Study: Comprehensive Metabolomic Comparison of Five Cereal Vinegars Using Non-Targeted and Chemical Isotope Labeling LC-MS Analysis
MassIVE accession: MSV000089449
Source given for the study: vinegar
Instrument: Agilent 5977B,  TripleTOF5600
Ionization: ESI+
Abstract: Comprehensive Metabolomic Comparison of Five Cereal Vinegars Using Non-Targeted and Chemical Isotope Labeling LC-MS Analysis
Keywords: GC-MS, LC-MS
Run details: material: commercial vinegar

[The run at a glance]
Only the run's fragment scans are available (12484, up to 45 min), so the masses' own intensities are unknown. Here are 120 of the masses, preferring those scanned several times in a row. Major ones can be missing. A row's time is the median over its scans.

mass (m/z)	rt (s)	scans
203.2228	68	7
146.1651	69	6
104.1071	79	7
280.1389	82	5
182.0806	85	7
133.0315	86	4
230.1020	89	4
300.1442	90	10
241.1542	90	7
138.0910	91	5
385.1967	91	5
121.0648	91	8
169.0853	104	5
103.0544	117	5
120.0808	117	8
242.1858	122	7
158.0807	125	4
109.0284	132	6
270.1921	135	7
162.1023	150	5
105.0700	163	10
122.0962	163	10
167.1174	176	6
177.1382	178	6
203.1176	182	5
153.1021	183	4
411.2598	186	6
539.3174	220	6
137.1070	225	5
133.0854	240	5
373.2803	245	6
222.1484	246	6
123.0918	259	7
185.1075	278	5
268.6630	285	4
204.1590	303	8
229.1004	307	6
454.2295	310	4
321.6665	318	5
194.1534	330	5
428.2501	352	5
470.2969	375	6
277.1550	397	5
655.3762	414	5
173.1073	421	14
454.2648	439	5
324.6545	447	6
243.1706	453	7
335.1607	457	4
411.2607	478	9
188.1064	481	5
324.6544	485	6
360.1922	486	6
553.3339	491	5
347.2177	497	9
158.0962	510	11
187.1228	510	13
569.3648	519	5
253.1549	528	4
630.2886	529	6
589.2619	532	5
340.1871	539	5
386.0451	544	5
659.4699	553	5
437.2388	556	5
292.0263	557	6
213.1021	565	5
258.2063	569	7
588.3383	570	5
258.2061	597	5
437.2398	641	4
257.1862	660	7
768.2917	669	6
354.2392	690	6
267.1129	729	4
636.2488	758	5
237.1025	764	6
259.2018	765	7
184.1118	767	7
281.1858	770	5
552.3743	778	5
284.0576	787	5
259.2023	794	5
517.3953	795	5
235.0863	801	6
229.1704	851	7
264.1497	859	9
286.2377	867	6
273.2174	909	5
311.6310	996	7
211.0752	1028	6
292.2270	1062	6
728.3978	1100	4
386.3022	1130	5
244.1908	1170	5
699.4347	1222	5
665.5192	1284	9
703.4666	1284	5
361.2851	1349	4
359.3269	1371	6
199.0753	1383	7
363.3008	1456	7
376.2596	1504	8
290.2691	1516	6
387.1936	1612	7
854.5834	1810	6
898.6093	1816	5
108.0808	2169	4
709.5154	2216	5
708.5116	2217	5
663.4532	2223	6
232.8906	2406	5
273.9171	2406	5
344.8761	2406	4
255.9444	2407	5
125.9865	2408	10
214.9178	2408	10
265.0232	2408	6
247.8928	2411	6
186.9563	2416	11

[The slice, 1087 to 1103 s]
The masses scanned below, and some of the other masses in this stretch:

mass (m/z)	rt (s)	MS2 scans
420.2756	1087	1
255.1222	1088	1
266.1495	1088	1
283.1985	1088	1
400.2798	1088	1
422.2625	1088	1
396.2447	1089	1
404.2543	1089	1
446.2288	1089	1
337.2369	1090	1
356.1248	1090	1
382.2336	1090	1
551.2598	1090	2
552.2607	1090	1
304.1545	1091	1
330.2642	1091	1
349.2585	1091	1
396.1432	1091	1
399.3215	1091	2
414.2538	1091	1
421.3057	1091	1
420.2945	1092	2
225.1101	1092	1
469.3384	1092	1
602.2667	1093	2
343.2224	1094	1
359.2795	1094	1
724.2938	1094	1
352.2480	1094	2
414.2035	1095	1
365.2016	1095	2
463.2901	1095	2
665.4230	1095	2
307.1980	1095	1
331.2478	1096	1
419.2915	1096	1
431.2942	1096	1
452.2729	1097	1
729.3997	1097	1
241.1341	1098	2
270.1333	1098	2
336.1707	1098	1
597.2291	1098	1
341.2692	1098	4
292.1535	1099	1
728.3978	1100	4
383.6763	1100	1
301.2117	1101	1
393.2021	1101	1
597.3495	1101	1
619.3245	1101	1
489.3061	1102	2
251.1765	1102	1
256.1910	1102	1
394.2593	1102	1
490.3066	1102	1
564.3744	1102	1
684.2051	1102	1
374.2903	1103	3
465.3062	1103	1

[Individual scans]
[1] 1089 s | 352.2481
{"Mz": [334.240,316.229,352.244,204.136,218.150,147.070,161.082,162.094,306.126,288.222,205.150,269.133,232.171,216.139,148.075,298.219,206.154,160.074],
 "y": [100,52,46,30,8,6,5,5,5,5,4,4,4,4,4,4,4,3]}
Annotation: Neutral losses: H2O to 334.240, 2 H2O to 316.229. C20H34NO4+; most likely C20H33NO4 as [M+H]+. No structure assigned. (p = 0.80)

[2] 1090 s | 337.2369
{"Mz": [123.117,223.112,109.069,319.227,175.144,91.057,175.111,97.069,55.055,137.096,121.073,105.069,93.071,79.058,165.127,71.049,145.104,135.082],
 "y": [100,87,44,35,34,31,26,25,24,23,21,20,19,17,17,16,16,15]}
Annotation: Neutral losses: H2O to 319.227. Composition C20H33O4+; not identified further.

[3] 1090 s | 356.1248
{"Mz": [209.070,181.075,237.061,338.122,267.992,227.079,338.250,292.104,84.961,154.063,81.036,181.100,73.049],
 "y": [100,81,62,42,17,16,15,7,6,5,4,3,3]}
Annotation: Tentative composition C18H18N3O5+. This scan alone may not settle the call. (p = 0.71).
Candidates for C18H17N3O5 [M+H]+, with the chance of each: COC(=O)C1(C#N)C(c2ccoc2)C(C(N)=O)N2C=C(C(C)=O)C=CC21, p=5%; O=C(O)CCC(NC(=O)C1=CC=CC2=Nc3ccccc3NC12)C(=O)O (in silico), p=5%; none of these, p=90%

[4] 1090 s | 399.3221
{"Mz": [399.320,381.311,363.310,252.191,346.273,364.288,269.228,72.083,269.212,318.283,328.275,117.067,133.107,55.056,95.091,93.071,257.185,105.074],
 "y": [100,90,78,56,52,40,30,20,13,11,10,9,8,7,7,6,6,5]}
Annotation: Neutral losses: H2O to 381.311, H2O + NH3 to 364.288. Tentative composition C22H43N2O4+. (p = 0.54)

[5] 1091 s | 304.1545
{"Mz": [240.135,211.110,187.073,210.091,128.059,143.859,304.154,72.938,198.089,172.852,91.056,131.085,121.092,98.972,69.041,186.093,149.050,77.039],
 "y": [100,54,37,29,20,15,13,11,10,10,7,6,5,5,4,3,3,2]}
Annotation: Tentative composition C17H22NO4+. This scan alone may not settle the call. (p = 0.78)

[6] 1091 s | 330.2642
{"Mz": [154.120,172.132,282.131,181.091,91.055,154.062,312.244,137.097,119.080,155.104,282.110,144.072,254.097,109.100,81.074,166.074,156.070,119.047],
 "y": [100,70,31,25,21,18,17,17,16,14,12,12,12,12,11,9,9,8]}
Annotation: Composition C18H36NO4+; not identified further. Much of the strong signal is not assigned to this ion.

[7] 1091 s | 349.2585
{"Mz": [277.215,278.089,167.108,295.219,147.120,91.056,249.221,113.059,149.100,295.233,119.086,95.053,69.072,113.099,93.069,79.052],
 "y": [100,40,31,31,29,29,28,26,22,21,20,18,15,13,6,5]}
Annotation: Tentative composition C18H37O6+.

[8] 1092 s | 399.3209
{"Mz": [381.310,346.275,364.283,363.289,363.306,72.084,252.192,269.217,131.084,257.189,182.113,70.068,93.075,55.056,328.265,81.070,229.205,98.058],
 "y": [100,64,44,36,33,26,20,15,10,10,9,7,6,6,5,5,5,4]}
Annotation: Neutral losses: H2O to 381.310, H2O + NH3 to 364.283. Low-mass fragments fit 81.070 C6H9+. Tentative formulas, best first: C22H43N2O4+ 0.93. If right, neutral C22H42N2O4, [M+H]+.

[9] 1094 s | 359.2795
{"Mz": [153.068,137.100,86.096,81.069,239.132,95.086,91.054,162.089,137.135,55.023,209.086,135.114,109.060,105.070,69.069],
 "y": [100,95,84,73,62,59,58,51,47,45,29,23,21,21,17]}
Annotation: Low-mass fragments fit 105.070 C8H9+, 95.086 C7H11+, 91.054 C7H7+, 86.096 C5H12N+, 69.069 C5H9+.

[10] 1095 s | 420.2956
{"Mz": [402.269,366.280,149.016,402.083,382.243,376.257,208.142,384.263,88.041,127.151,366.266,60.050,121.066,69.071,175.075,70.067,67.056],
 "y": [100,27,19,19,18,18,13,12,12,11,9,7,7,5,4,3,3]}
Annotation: Low-mass fragments fit 121.066 C8H9O+, 69.071 C5H9+.

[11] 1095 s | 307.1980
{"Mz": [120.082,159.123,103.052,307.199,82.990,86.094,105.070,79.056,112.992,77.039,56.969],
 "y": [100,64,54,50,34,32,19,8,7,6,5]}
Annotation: Low-mass fragments fit 159.123 C6H15N4O+, 120.082 C8H10N+, 105.070 C8H9+, 77.039 C6H5+.

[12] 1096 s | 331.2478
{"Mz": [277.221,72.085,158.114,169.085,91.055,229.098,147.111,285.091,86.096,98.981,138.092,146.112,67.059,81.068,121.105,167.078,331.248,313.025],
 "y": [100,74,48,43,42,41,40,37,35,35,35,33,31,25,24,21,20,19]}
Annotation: Low-mass fragments fit 138.092 C8H12NO+, 91.055 C7H7+, 86.096 C5H12N+.

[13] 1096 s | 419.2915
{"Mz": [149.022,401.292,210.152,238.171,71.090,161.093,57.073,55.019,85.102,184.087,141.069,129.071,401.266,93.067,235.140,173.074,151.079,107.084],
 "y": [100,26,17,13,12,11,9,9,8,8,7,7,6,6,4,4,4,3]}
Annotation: Low-mass fragments fit 141.069 C11H9+, 85.102 C6H13+.

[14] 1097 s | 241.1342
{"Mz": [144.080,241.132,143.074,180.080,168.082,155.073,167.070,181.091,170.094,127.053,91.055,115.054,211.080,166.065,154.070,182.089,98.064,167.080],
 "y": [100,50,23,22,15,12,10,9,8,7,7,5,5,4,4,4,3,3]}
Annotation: Low-mass fragments fit 115.054 C9H7+, 91.055 C7H7+. Tentative formulas, best first: C15H17N2O+ 0.69. If right, neutral C15H16N2O, [M+H]+. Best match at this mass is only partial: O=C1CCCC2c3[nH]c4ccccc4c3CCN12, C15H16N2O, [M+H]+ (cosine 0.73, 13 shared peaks).

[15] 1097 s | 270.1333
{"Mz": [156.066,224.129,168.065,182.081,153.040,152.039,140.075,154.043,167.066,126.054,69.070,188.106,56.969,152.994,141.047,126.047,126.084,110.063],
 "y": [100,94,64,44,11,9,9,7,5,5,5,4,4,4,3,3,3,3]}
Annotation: C13H20NO5+; most likely C13H19NO5 as [M+H]+. No structure assigned. (p = 0.96)

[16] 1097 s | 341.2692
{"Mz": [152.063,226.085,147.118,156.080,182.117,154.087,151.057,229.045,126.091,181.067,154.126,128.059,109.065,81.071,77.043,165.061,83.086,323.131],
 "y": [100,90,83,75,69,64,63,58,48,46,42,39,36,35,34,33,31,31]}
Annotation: Assigned ions: 147.118 C11H15+, 109.065 C7H9O+, 81.071 C6H9+. Tentative composition C20H37O4+.

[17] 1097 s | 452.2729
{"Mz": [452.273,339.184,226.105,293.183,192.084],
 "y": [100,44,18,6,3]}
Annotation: Tentative composition C21H39N3NaO6+. This ion alone may not settle the call.

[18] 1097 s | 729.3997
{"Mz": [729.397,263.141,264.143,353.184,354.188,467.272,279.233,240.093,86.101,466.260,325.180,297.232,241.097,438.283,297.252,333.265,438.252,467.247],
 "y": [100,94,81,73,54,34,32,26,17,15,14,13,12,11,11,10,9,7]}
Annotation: C36H54N7O9+; most likely C36H53N7O9 as [M+H]+. No structure assigned. (p = 0.85) Class: Polypeptides. The selected precursor is its M+1 isotope peak.

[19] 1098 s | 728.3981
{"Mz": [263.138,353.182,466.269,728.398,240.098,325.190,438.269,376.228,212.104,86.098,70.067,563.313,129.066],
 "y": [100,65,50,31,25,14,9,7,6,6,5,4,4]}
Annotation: C36H54N7O9+; most likely C36H53N7O9 as [M+H]+. No structure assigned. (p = 0.97). Class: Polypeptides.
Candidates for C36H53N7O9 [M+H]+, with the chance of each: CCC(C)C(NC(=O)C(CCC(N)=O)NC(=O)C1CCC(=O)N1)C(=O)NC(C(=O)N1CCCC1C(=O)NC(Cc1ccccc1)C(=O)O)C(C)CC (in silico), p=10%; none of these, p=90%

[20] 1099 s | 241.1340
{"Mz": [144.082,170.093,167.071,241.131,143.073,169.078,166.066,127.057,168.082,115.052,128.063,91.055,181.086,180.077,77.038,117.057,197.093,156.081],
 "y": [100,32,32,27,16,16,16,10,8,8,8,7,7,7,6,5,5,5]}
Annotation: Fragment formulas: 166.066 C12H8N+, 144.082 C10H10N+, 91.055 C7H7+. C15H17N2O+; most likely C15H16N2O as [M+H]+. No structure assigned. (p = 0.72).
Candidates for C15H16N2O [M+H]+, with the chance of each: 2,3,6,7,12,12b-hexahydro-1H-indolo[2,3-a]quinolizin-4-one, O=C1CCCC2c3[nH]c4ccccc4c3CCN12, p=12%; CC1CC2c3[nH]c4ccccc4c3CCN2C1=O, p=3%; none of these, p=85%

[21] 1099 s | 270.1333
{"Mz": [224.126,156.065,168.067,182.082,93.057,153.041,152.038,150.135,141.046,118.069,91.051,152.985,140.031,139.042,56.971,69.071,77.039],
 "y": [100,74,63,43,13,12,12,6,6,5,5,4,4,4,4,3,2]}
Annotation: Fragment formulas: 182.082 C9H12NO3+, 168.067 C8H10NO3+, 156.065 C7H10NO3+. C13H20NO5+; most likely C13H19NO5 as [M+H]+. No structure assigned. (p = 0.96) Class: Carboxylic acids and derivatives.

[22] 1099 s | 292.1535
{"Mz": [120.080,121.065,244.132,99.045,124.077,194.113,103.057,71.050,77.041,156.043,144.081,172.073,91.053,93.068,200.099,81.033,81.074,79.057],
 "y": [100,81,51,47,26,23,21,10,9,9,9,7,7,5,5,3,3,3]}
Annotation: Peaks explained: 121.065 C8H9O+, 120.080 C8H10N+. C16H22NO4+; most likely C16H21NO4 as [M+H]+. No structure assigned. (p = 0.72)

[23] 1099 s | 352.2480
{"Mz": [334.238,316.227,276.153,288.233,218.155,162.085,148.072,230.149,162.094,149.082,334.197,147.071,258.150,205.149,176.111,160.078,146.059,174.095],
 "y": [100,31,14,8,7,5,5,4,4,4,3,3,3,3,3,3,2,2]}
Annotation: Assigned product ions: 334.238 C20H32NO3+, 316.227 C20H30NO2+, 288.233 C19H30NO+, 218.155 C14H20NO+. Composition C20H34NO4+; not identified further. (p = 0.93)

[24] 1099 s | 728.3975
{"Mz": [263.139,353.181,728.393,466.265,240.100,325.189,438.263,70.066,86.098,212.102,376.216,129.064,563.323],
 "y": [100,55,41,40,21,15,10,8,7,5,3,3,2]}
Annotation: C36H54N7O9+; most likely C36H53N7O9 as [M+H]+. No structure assigned. (p = 0.97).
Candidates for C36H53N7O9 [M+H]+, with the chance of each: CCC(C)C(NC(=O)C(CCC(N)=O)NC(=O)C1CCC(=O)N1)C(=O)NC(C(=O)N1CCCC1C(=O)NC(Cc1ccccc1)C(=O)O)C(C)CC (in silico), p=10%; none of these, p=90%

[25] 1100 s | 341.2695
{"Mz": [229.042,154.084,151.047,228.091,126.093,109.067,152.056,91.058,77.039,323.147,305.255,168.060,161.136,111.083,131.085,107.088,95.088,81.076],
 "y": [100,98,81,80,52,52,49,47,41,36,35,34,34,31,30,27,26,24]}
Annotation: Low-mass fragments fit 77.039 C6H5+.

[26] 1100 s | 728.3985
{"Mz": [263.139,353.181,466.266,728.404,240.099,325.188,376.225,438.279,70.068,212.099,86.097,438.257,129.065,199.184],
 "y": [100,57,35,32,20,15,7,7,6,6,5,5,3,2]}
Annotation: Assigned ions: 466.266 C22H36N5O6+, 263.139 C14H19N2O3+. C36H54N7O9+; most likely C36H53N7O9 as [M+H]+. No structure assigned. (p = 0.97). Class: Polypeptides.
Candidates for C36H53N7O9 [M+H]+, with the chance of each: CCC(C)C(NC(=O)C(CCC(N)=O)NC(=O)C1CCC(=O)N1)C(=O)NC(C(=O)N1CCCC1C(=O)NC(Cc1ccccc1)C(=O)O)C(C)CC (in silico), p=10%; none of these, p=90%

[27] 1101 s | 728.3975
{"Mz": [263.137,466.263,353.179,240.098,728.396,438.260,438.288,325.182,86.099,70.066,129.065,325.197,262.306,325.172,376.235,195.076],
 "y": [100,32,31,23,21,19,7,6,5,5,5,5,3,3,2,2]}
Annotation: C36H54N7O9+; most likely C36H53N7O9 as [M+H]+. No structure assigned. (p = 0.95). Class: Polypeptides.
Candidates for C36H53N7O9 [M+H]+, with the chance of each: CCC(C)C(NC(=O)C(CCC(N)=O)NC(=O)C1CCC(=O)N1)C(=O)NC(C(=O)N1CCCC1C(=O)NC(Cc1ccccc1)C(=O)O)C(C)CC (in silico), p=10%; none of these, p=90%

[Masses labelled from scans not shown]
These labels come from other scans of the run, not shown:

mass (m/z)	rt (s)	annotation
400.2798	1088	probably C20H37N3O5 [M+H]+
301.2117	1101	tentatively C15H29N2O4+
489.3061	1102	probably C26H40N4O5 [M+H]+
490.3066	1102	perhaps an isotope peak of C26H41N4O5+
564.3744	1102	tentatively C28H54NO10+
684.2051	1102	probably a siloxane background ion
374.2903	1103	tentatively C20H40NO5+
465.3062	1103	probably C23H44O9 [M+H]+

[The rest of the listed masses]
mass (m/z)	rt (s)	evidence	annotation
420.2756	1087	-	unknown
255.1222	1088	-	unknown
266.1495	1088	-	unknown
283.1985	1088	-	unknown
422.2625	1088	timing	probably [M+Na]+ of the molecule that gives 400.2798 (C20H37N3O5)
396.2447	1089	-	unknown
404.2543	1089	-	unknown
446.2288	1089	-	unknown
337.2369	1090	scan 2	probably C20H33O4+
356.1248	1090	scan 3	tentatively C18H18N3O5+
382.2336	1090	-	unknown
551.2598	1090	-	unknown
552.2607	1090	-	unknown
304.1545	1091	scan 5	tentatively C17H22NO4+
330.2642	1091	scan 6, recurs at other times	probably C18H36NO4+ (the spectrum may be mixed) (perhaps background, or a peak's tail)
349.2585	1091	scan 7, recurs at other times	tentatively C18H37O6+ (perhaps background, or a peak's tail)
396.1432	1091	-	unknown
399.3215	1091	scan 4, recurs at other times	tentatively C22H43N2O4+ (perhaps background, or a peak's tail)
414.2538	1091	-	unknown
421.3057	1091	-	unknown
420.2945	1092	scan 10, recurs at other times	unknown (perhaps background, or a peak's tail)
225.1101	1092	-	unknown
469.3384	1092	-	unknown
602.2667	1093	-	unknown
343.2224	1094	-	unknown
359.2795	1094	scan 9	unknown
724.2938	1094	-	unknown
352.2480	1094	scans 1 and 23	probably C20H33NO4 [M+H]+
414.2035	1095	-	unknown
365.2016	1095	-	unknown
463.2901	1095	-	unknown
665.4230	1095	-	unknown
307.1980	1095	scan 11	unknown
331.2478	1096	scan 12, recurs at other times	unknown (perhaps background, or a peak's tail)
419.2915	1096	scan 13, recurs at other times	unknown (perhaps background, or a peak's tail)
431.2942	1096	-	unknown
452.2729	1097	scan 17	tentatively C21H39N3NaO6+
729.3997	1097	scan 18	perhaps an isotope peak of C36H54N7O9+
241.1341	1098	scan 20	probably C15H16N2O [M+H]+
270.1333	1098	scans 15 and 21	probably C13H19NO5 [M+H]+
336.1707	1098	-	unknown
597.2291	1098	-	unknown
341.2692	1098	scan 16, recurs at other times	tentatively C20H37O4+ (perhaps background, or a peak's tail)
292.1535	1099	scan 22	probably C16H21NO4 [M+H]+
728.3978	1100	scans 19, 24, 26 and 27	probably C36H53N7O9 [M+H]+
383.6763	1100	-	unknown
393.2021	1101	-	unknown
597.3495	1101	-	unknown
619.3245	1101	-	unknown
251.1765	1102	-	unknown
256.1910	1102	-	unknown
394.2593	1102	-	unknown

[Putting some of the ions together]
- At 1088 s, 2 masses probably come from one molecule, C20H37N3O5: 400.2798 [M+H]+ and 422.2625 [M+Na]+.